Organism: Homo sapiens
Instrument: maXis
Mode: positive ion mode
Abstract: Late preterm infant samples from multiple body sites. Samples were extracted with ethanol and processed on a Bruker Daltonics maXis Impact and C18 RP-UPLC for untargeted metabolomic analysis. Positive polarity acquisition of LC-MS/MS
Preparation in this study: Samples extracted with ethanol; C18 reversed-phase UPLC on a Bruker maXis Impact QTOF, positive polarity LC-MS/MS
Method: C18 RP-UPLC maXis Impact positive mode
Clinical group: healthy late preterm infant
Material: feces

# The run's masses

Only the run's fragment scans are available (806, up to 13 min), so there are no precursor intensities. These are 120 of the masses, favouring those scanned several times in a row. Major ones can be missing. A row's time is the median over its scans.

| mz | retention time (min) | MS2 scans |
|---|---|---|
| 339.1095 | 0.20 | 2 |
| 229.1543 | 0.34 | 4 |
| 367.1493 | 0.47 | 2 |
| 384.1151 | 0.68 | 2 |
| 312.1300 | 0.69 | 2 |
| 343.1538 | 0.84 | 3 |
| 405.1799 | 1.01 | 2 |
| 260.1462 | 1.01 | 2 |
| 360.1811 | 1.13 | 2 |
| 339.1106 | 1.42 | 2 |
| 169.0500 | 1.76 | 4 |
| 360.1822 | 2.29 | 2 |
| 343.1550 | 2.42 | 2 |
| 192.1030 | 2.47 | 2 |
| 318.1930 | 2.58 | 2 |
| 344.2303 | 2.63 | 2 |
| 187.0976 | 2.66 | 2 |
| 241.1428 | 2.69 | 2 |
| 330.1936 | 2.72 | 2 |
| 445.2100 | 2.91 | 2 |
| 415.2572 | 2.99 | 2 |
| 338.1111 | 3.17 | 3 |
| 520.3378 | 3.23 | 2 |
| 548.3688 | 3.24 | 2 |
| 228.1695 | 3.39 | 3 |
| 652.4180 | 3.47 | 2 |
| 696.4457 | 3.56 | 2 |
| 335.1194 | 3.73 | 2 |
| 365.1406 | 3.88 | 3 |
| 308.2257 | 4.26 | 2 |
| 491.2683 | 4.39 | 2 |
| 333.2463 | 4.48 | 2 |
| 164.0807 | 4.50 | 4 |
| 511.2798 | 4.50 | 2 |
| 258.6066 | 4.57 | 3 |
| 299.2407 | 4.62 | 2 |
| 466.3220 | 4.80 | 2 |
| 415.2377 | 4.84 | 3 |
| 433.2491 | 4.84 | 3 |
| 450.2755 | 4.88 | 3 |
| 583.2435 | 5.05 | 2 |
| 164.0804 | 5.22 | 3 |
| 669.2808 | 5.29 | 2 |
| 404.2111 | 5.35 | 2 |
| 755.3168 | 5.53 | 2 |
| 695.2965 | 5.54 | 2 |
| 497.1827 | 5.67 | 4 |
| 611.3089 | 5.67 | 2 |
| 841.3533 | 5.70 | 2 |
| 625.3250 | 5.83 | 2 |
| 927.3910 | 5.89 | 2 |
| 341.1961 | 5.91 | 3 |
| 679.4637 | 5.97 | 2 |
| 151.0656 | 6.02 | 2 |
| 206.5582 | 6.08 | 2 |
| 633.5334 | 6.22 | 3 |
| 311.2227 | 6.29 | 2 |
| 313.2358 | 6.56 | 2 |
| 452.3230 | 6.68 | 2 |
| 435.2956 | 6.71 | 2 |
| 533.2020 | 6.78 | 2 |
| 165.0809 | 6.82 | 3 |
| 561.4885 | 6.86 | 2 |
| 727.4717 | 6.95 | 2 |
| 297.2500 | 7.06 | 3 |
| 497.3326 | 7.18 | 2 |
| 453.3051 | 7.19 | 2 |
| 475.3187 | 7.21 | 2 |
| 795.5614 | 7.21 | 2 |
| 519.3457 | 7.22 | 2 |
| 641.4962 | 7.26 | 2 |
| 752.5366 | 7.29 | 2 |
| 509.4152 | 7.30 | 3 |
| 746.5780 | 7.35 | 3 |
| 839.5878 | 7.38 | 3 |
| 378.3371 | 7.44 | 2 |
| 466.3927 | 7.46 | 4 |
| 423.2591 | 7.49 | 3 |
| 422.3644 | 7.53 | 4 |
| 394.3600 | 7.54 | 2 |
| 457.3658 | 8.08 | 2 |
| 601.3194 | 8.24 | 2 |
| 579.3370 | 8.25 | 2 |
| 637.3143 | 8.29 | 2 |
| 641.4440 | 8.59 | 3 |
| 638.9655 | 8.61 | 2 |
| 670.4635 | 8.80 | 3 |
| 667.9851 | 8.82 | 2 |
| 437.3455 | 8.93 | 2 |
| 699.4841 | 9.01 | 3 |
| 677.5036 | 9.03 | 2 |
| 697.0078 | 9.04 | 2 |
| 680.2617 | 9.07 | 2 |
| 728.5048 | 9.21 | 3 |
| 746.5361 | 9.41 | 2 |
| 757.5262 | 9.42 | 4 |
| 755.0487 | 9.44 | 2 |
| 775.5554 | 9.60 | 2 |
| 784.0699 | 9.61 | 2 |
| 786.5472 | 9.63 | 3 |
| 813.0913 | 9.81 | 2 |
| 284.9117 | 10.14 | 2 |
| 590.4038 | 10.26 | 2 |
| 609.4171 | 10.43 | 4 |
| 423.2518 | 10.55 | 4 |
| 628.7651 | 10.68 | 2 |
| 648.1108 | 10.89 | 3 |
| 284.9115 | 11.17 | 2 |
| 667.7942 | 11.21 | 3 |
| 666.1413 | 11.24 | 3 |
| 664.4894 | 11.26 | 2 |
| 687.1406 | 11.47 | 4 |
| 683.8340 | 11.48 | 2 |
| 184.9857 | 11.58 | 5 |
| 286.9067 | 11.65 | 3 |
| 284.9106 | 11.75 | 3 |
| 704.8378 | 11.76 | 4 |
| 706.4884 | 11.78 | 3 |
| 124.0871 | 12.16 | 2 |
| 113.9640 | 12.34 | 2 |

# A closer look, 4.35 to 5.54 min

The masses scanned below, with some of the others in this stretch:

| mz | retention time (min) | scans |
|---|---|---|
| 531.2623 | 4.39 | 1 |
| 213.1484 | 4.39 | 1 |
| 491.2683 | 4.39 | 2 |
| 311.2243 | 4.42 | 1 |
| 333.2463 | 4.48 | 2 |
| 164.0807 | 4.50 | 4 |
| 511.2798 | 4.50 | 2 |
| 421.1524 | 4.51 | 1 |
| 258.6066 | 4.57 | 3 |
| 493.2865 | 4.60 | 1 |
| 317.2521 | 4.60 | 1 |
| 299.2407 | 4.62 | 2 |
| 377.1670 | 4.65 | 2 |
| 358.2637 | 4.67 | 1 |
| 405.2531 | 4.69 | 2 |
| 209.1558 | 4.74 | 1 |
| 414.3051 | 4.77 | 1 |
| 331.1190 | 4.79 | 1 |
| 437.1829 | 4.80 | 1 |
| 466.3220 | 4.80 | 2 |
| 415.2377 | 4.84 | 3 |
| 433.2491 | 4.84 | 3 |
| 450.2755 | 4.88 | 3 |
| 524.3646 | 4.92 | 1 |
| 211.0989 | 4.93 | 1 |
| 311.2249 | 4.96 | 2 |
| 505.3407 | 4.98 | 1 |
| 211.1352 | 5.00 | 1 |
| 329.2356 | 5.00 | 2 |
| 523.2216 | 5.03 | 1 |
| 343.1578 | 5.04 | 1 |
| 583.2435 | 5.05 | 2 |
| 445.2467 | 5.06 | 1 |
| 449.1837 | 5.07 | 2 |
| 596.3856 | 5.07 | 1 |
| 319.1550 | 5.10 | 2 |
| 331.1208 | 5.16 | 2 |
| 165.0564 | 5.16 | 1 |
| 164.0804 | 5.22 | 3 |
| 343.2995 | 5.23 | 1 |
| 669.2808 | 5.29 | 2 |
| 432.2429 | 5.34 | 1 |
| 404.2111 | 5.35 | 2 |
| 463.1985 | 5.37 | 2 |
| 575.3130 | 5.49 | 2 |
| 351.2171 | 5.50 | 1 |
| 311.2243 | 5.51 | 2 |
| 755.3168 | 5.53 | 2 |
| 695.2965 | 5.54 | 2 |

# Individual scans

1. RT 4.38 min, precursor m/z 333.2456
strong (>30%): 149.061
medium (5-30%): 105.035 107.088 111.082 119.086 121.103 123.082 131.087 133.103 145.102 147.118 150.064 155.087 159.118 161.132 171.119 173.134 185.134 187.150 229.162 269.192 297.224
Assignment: Best ion formula, uncertain: C21H33O3+. A better scan would help confirm this. (p = 0.83).
Peak assignments: 297.224 C21H29O+ (loss of 2 H2O); 269.192 C19H25O+; 229.162 C16H21O+ (loss of C5H12O2); 187.150 C14H19+ (loss of C7H14O3); 185.134 C14H17+ (loss of C7H16O3); 173.134 C13H17+ (loss of C8H16O3); 171.119 C13H15+ (loss of C8H18O3); 161.132 C12H17+ (loss of C9H16O3); 159.118 C12H15+ (loss of C9H18O3); 155.087 C12H11+; 149.061 C9H9O2+ (loss of C12H24O); 147.118 C11H15+ (loss of C10H18O3); 145.102 C11H13+ (loss of C10H20O3); 133.103 C10H13+; 131.087 C10H11+; 123.082 C8H11O+; 121.103 C9H13+; 119.086 C9H11+; 111.082 C7H11O+; 107.088 C8H11+; 105.035 C7H5O+
Chance of each structure for C21H32O3 [M+H]+: 17alpha-hydroxypregnenolone, CC(=O)C1(O)CCC2C3CC=C4CC(O)CCC4(C)C3CCC21C: 15%; CC(=O)OC1CCC2C3CCC4CCCC(=O)C4(C)C3CCC12C: 6%; 5beta-dihydrodeoxycorticosterone, CC12CCC(=O)CC1CCC1C2CCC2(C)C(C(=O)CO)CCC12: 6%; CC(=O)C1CCC2C3CC4OC45CC(O)CCC5(C)C3CCC12C: 4%; none of these: 69%

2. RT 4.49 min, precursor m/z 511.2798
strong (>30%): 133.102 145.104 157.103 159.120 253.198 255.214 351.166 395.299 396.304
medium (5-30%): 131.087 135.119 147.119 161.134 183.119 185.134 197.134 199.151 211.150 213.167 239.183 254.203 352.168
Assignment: C27H43O7S+; most likely C27H42O7S as [M+H]+. No structure assigned. (p = 0.74).
Peak assignments: 395.299 C24H43O2S+ (loss of C3O5); 351.166 C19H27O4S+ (loss of C8H16O3); 197.134 C15H17+; 185.134 C14H17+; 161.134 C12H17+; 159.120 C9H19S+; 147.119 C11H15+; 135.119 C10H15+; 133.102 C10H13+; 131.087 C10H11+

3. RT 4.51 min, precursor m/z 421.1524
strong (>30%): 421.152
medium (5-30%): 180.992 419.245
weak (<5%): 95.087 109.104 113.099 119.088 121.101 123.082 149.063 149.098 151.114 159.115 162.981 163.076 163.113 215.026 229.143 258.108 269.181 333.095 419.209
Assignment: Best ion formula, uncertain: C19H26NaO9+. A better scan would help confirm this. (p = 0.69).
Peak assignments: 421.152 C19H26NaO9+ (precursor); 163.113 C11H15O+; 163.076 C10H11O2+; 151.114 C10H15O+; 149.098 C10H13O+; 123.082 C8H11O+; 121.101 C9H13+; 95.087 C7H11+

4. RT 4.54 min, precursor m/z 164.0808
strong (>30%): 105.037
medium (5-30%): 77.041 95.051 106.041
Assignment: Best ion formula, uncertain: C10H11O2+. What was isolated is the M+1 isotope of that ion.

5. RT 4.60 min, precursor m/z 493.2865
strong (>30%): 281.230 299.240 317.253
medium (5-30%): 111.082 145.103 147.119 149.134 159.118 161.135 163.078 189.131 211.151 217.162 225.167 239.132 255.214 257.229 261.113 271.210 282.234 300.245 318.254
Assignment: Best ion formula, uncertain: C27H41O8+. (p = 0.73). Class: Steroids and steroid derivatives.
Peak assignments: 317.253 C21H33O2+ (loss of C6H8O6); 299.240 C21H31O+ (loss of C6H10O7); 281.230 C21H29+; 271.210 C19H27O+; 261.113 C15H17O4+; 257.229 C19H29+; 255.214 C19H27+; 225.167 C17H21+; 217.162 C15H21O+; 211.151 C16H19+; 161.135 C12H17+; 159.118 C12H15+; 149.134 C11H17+; 147.119 C11H15+; 145.103 C11H13+; 111.082 C7H11O+
Chance of each structure: CC(=O)C1CCC2C3CC=C4CC(OC5OC(C(=O)O)C(O)C(O)C5O)CCC4(C)C3CCC12C as [M+H]+ (in silico): 9%; 17alpha-hydroxypregnanolone glucuronide, CC(=O)C1(O)CCC2C3CCC4CC(OC5OC(C(=O)O)C(O)C(O)C5O)CCC4(C)C3CCC21C as [M+H-H2O]+: 3%; none of these: 88%

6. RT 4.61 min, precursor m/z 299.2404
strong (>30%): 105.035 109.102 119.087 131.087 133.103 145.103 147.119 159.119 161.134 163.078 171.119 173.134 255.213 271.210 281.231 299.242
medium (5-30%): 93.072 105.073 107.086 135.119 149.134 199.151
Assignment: Ion formula C21H31O+; adduct and structure open. (p = 1.00).
Peak assignments: 299.242 C21H31O+ (precursor); 281.231 C21H29+ (loss of H2O); 271.210 C19H27O+ (loss of C2H4); 255.213 C19H27+ (loss of C2H4O); 199.151 C15H19+ (loss of C6H12O); 173.134 C13H17+ (loss of C8H14O); 171.119 C13H15+ (loss of C8H16O); 161.134 C12H17+ (loss of C9H14O); 159.119 C12H15+ (loss of C9H16O); 149.134 C11H17+ (loss of C10H14O); 147.119 C11H15+ (loss of C10H16O); 145.103 C11H13+ (loss of C10H18O); 135.119 C10H15+ (loss of C11H16O); 133.103 C10H13+ (loss of C11H18O); 131.087 C10H11+ (loss of C11H20O); 119.087 C9H11+ (loss of C12H20O); 109.102 C8H13+ (loss of C13H18O); 107.086 C8H11+ (loss of C13H20O); 105.035 C7H5O+ (loss of C14H26)
Chance of each structure: 5beta-pregnan-3,20-dione, CC(=O)C1CCC2C3CCC4CC(=O)CCC4(C)C3CCC12C as [M+H-H2O]+: 39%; CC(=O)C1(O)CCC2C3CCC4CC(O)CCC4(C)C3CCC21C as [M+H-2H2O]+: 5%; CC(=O)C1(O)CCC2C3CCC4CC=CCC4(C)C3CCC21C as [M+H-H2O]+ (in silico): 4%; none of these: 52%

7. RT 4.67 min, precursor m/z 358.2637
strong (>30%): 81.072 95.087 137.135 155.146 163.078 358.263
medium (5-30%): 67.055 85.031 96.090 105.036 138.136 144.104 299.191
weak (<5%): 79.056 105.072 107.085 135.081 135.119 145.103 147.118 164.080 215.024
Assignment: C19H36NO5+; most likely C19H35NO5 as [M+H]+. No structure assigned. (p = 0.78).
Peak assignments: 358.263 C19H36NO5+ (precursor); 163.078 C10H11O2+; 155.146 C10H19O+; 145.103 C11H13+; 144.104 C7H14NO2+; 137.135 C10H17+; 105.036 C7H5O+; 95.087 C7H11+; 67.055 C5H7+

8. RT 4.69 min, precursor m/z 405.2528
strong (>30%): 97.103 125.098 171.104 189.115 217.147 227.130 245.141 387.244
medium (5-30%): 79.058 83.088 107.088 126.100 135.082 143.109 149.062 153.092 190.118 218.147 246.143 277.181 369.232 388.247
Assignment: Best ion formula, uncertain: C20H37O8+.
Peak assignments: 387.244 C20H35O7+ (loss of H2O); 369.232 C20H33O6+ (loss of 2 H2O); 277.181 C17H25O3+; 245.141 C12H21O5+ (loss of C8H16O3); 227.130 C12H19O4+ (loss of C8H18O4); 217.147 C11H21O4+ (loss of C9H16O4); 189.115 C9H17O4+; 171.104 C9H15O3+; 153.092 C9H13O2+; 149.062 C9H9O2+; 143.109 C8H15O2+; 135.082 C9H11O+; 125.098 C8H13O+; 107.088 C8H11+; 97.103 C7H13+; 83.088 C6H11+

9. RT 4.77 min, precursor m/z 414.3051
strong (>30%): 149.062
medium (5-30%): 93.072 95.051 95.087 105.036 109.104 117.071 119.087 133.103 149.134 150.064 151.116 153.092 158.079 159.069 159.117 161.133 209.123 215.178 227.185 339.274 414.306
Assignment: [M+H-2H2O]+ of C26H43NO5; probably Glycoursodeoxycholic acid, CC(CCC(=O)NCC(=O)O)C1CCC2C3C(O)CC4CC(O)CCC4(C)C3CCC12C or a near isomer. A better scan would help confirm this. (p = 0.73).
Peak assignments: 414.306 C26H40NO3+ (precursor); 215.178 C16H23+ (loss of C10H17NO3); 161.133 C12H17+; 159.117 C12H15+; 153.092 C9H13O2+; 149.134 C11H17+; 149.062 C9H9O2+; 133.103 C10H13+; 119.087 C9H11+; 117.071 C9H9+; 105.036 C7H5O+; 95.087 C7H11+; 95.051 C6H7O+

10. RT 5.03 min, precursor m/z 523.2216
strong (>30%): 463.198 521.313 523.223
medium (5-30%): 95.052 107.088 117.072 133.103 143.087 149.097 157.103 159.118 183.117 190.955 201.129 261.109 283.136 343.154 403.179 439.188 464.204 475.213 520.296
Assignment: C24H36NaO11+; most likely C24H36O11 as [M+Na]+. No structure assigned. A better scan would help confirm this. (p = 0.84).
Peak assignments: 523.223 C24H36NaO11+ (precursor); 343.154 C18H24NaO5+ (loss of C6H12O6); 283.136 C18H19O3+; 261.109 C13H18NaO4+; 201.129 C14H17O+; 159.118 C12H15+; 157.103 C12H13+; 149.097 C10H13O+; 143.087 C11H11+; 133.103 C10H13+; 117.072 C9H9+; 107.088 C8H11+

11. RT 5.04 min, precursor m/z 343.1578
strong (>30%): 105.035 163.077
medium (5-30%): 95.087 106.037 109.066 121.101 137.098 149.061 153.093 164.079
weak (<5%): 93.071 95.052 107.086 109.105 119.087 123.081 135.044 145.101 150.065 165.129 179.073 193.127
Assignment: [M+H]+ of C20H22O5; a weak lead is Di(propylene glycol) dibenzoate, CC(COCC(C)OC(=O)c1ccccc1)OC(=O)c1ccccc1 or something close to it. A better scan would help confirm this. (p = 0.66).
Peak assignments: 179.073 C10H11O3+ (loss of C10H12O2); 165.129 C11H17O+ (loss of C9H6O4); 163.077 C10H11O2+ (loss of C10H12O3); 153.093 C9H13O2+ (loss of C11H10O3); 149.061 C9H9O2+ (loss of C11H14O3); 137.098 C9H13O+; 123.081 C8H11O+; 121.101 C9H13+; 109.066 C7H9O+; 107.086 C8H11+; 105.035 C7H5O+; 95.087 C7H11+; 93.071 C7H9+
Chance of each structure for C20H22O5 [M+H]+: Di(propylene glycol) dibenzoate, CC(COCC(C)OC(=O)c1ccccc1)OC(=O)c1ccccc1: 28%; 2-(2-benzoyloxypropoxy)propyl benzoate, CC(COC(=O)c1ccccc1)OCC(C)OC(=O)c1ccccc1: 17%; 3-(3-benzoyloxypropoxy)propyl benzoate, O=C(OCCCOCCCOC(=O)c1ccccc1)c1ccccc1: 7%; none of these: 48%

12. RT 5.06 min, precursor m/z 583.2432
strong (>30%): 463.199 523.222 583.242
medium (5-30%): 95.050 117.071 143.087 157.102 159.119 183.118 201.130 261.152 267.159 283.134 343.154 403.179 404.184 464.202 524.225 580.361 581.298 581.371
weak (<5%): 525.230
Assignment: Best ion formula, uncertain: C26H40NaO13+. (p = 0.58).
Peak assignments: 583.242 C26H40NaO13+ (precursor); 343.154 C18H24NaO5+; 261.152 C16H21O3+; 201.130 C14H17O+; 183.118 C14H15+; 159.119 C12H15+; 157.102 C12H13+; 143.087 C11H11+; 117.071 C9H9+; 95.050 C6H7O+

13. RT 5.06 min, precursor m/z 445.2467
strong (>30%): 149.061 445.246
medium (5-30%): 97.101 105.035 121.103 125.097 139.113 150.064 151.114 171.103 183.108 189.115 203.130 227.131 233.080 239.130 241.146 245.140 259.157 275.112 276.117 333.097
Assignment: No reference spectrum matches. Formula candidates: C22H37O9+, score 0.78. The first would be C22H36O9 as [M+H]+. Under C22H37O9+: assigned ions: 275.112 C12H19O7+, 259.157 C13H23O5+, 245.140 C12H21O5+, 241.146 C13H21O4+, 239.130 C13H19O4+, 233.080 C13H13O4+, 227.131 C12H19O4+, 203.130 C10H19O4+, 189.115 C9H17O4+, 171.103 C9H15O3+, 151.114 C10H15O+, 149.061 C9H9O2+, 139.113 C9H15O+, 125.097 C8H13O+, 121.103 C9H13+, 105.035 C7H5O+, 97.101 C7H13+.

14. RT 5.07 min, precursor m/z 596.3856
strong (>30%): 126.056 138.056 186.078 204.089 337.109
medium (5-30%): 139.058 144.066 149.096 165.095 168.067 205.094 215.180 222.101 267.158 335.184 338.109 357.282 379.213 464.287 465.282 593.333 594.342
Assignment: C32H54NO9+; most likely C32H53NO9 as [M+H]+. No structure assigned. A better scan would help confirm this. (p = 0.77).
Peak assignments: 465.282 C26H41O7+ (loss of C6H13NO2); 379.213 C21H31O6+; 357.282 C24H37O2+; 335.184 C19H27O5+; 267.158 C15H23O4+; 222.101 C8H16NO6+; 215.180 C16H23+; 204.089 C8H14NO5+; 186.078 C8H12NO4+; 168.067 C8H10NO3+; 149.096 C10H13O+; 144.066 C6H10NO3+; 138.056 C7H8NO2+; 126.056 C6H8NO2+
Chance of each structure for C32H53NO9 [M+H]+: CC(=O)NC1C(OC2CC3C4CCC(C(C)CCC(=O)O)C4(C)CCC3C3(C)CCC(O)CC23)OC(CO)C(O)C1O: 8%; CC(=O)NC1C(OC2CCC3(C)C(C2)CC(O)C2C3CCC3(C)C(C(C)CCC(=O)O)CCC23)OC(CO)C(O)C1O: 6%; CC(=O)NC1C(OC2CC3CC(O)CCC3(C)C3CCC4(C)C(C(C)CCC(=O)O)CCC4C23)OC(CO)C(O)C1O: 4%; CC(=O)NC1C(OC2CCC3(C)C(CCC4C3CC(O)C3(C)C(C(C)CCC(=O)O)CCC43)C2)OC(CO)C(O)C1O: 4%; CC(=O)NC1C(OC2CCC3(C)C(C2)C(O)CC2C4CCC(C(C)CCC(=O)O)C4(C)CCC23)OC(CO)C(O)C1O: 3%; none of these: 75%

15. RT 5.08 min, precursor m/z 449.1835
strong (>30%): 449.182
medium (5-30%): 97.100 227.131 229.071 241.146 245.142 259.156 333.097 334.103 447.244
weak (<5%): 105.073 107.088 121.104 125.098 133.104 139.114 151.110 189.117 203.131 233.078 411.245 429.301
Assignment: Best ion formula, uncertain: C21H30NaO9+. A better scan would help confirm this. (p = 0.86).
Peak assignments: 449.182 C21H30NaO9+ (precursor); 333.097 C15H18NaO7+ (loss of C6H12O2); 245.142 C12H21O5+; 241.146 C13H21O4+; 233.078 C11H14NaO4+; 227.131 C12H19O4+; 203.131 C10H19O4+; 151.110 C8H16NaO+; 125.098 C8H13O+; 107.088 C8H11+; 97.100 C7H13+

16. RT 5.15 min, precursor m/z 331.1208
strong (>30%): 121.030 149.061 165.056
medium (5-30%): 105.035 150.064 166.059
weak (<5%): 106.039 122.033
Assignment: C18H19O6+; most likely C18H18O6 as [M+H]+. No structure assigned. A better scan would help confirm this. (p = 0.91).
Peak assignments: 165.056 C9H9O3+ (loss of C9H10O3); 149.061 C9H9O2+ (loss of C9H10O4); 121.030 C7H5O2+; 105.035 C7H5O+
Chance of each structure for C18H18O6 [M+H]+: O=C(OCCOCCOC(=O)c1ccc(O)cc1)c1ccccc1 (in silico): 15%; O=C(OCCOCCOC(=O)c1ccccc1O)c1ccccc1 (in silico): 6%; none of these: 79%

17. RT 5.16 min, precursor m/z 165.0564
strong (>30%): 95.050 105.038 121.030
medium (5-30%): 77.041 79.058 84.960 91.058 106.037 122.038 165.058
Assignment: Ion formula C9H9O3+; adduct and structure open. A better scan would help confirm this.

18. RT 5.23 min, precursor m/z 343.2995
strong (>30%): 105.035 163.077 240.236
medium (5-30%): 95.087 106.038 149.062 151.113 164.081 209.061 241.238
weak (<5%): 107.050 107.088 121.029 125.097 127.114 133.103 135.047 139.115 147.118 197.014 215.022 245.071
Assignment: Ion formula C19H39N2O3+; adduct and structure open. (p = 0.97). Class: Carboxylic acids and derivatives. A better scan would help confirm this.
Peak assignments: 240.236 C15H30NO+ (loss of C4H9NO2); 163.077 C10H11O2+; 151.113 C10H15O+; 125.097 C8H13O+; 107.088 C8H11+; 105.035 C7H5O+; 95.087 C7H11+

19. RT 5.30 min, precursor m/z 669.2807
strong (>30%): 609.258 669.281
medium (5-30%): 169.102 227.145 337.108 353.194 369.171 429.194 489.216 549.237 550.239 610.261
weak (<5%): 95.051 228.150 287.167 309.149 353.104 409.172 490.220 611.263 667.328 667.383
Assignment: Best ion formula, uncertain: C30H46NaO15+. (p = 0.69).
Peak assignments: 669.281 C30H46NaO15+ (precursor); 369.171 C20H26NaO5+; 287.167 C18H23O3+; 227.145 C16H19O+; 169.102 C13H13+; 95.051 C6H7O+

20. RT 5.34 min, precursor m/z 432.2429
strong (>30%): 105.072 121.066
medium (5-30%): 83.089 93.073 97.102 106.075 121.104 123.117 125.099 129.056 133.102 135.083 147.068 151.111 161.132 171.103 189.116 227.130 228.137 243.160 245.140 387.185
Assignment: Best ion formula, uncertain: C24H34NO6+. (p = 0.54).
Peak assignments: 387.185 C22H27O6+ (loss of C2H7N); 245.140 C12H21O5+ (loss of C12H13NO); 243.160 C13H23O4+ (loss of C11H11NO2); 227.130 C12H19O4+; 171.103 C9H15O3+; 161.132 C12H17+; 151.111 C10H15O+; 147.068 C6H11O4+; 135.083 C9H11O+; 133.102 C10H13+; 129.056 C6H9O3+; 123.117 C9H15+; 121.066 C8H9O+; 105.072 C8H9+; 97.102 C7H13+

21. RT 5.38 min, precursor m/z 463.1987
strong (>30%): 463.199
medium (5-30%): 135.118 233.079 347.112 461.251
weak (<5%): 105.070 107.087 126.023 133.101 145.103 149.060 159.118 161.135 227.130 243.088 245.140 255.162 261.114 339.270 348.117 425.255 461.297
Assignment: Best ion formula, uncertain: C22H32NaO9+. A better scan would help confirm this. (p = 0.76).
Peak assignments: 463.199 C22H32NaO9+ (precursor); 347.112 C16H20NaO7+ (loss of C6H12O2); 261.114 C15H17O4+; 255.162 C14H23O4+; 245.140 C12H21O5+; 233.079 C11H14NaO4+; 227.130 C12H19O4+; 161.135 C12H17+; 159.118 C12H15+; 145.103 C11H13+; 135.118 C10H15+; 107.087 C8H11+

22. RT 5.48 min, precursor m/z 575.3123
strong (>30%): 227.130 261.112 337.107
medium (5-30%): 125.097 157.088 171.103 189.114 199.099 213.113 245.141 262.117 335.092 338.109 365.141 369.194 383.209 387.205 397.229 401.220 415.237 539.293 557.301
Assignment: Best ion formula, uncertain: C28H47O12+. A better scan would help confirm this. (p = 0.71).
Peak assignments: 557.301 C28H45O11+ (loss of H2O); 539.293 C28H43O10+ (loss of 2 H2O); 415.237 C21H35O8+ (loss of C7H12O4); 401.220 C20H33O8+ (loss of C8H14O4); 387.205 C19H31O8+ (loss of C9H16O4); 383.209 C20H31O7+ (loss of C8H16O5); 369.194 C19H29O7+; 261.112 C15H17O4+; 245.141 C12H21O5+; 227.130 C12H19O4+; 213.113 C11H17O4+; 199.099 C10H15O4+; 189.114 C9H17O4+; 171.103 C9H15O3+; 157.088 C8H13O3+; 125.097 C8H13O+

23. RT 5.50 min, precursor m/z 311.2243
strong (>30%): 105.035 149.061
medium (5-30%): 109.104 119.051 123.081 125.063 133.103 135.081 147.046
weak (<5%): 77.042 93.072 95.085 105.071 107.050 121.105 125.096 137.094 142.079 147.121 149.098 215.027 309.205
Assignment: Best ion formula, uncertain: C18H31O4+. (p = 0.82).
Peak assignments: 149.098 C10H13O+ (loss of C8H18O3); 149.061 C9H9O2+; 147.046 C9H7O2+; 135.081 C9H11O+ (loss of C9H20O3); 133.103 C10H13+ (loss of C8H18O4); 123.081 C8H11O+ (loss of C10H20O3); 119.051 C8H7O+; 105.071 C8H9+; 105.035 C7H5O+; 95.085 C7H11+

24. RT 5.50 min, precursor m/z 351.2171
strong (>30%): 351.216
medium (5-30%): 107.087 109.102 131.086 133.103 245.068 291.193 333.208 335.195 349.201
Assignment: Ion formula C20H31O5+; adduct and structure open. A better scan would help confirm this.

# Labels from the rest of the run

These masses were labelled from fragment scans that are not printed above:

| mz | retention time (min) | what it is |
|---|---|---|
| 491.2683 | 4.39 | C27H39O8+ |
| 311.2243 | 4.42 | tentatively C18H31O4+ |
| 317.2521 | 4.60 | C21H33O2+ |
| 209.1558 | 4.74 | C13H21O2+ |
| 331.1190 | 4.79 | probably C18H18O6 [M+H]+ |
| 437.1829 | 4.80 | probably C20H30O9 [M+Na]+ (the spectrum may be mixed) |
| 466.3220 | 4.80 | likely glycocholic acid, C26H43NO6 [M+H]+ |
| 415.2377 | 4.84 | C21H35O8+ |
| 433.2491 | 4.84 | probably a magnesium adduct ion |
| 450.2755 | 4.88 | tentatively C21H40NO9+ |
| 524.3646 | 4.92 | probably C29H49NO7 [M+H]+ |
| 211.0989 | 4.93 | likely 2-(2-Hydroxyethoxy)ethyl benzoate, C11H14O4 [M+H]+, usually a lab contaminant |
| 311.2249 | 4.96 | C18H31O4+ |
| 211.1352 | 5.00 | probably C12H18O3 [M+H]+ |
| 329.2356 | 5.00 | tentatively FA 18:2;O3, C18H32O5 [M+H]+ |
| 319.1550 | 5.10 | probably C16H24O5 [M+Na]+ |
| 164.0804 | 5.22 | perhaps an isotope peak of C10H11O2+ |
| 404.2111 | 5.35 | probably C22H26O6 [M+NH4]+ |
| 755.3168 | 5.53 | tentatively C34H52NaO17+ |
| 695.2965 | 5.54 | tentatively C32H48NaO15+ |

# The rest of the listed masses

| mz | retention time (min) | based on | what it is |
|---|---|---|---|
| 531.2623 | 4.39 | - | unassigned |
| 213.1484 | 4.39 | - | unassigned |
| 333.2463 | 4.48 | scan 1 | tentatively C21H33O3+ |
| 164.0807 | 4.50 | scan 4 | perhaps an isotope peak of C10H11O2+ |
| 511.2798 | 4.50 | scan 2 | probably C27H42O7S [M+H]+ |
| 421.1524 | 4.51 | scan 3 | tentatively C19H26NaO9+ |
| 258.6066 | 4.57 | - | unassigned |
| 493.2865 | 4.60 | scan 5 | tentatively C27H41O8+ |
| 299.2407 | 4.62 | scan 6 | C21H31O+ |
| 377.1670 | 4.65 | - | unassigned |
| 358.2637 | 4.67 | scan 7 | probably C19H35NO5 [M+H]+ |
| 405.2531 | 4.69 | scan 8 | tentatively C20H37O8+ |
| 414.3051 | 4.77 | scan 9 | likely Glycoursodeoxycholic acid or an isomer, C26H43NO5 [M+H-2H2O]+ |
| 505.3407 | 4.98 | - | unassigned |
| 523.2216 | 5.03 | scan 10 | probably C24H36O11 [M+Na]+ |
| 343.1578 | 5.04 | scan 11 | tentatively Di(propylene glycol) dibenzoate or an isomer, C20H22O5 [M+H]+, usually a lab contaminant |
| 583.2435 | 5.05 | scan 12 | tentatively C26H40NaO13+ |
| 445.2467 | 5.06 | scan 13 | unassigned |
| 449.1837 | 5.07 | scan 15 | tentatively C21H30NaO9+ |
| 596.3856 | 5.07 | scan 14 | probably C32H53NO9 [M+H]+ |
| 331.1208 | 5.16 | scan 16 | probably C18H18O6 [M+H]+ |
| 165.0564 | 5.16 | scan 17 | probably C9H9O3+ |
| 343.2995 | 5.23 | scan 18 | probably C19H39N2O3+ |
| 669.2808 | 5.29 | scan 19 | tentatively C30H46NaO15+ |
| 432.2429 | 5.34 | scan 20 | tentatively C24H34NO6+ |
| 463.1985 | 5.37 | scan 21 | tentatively C22H32NaO9+ |
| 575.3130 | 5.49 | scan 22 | tentatively C28H47O12+ |
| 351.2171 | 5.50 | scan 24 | probably C20H31O5+ |
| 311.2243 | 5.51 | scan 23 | tentatively C18H31O4+ |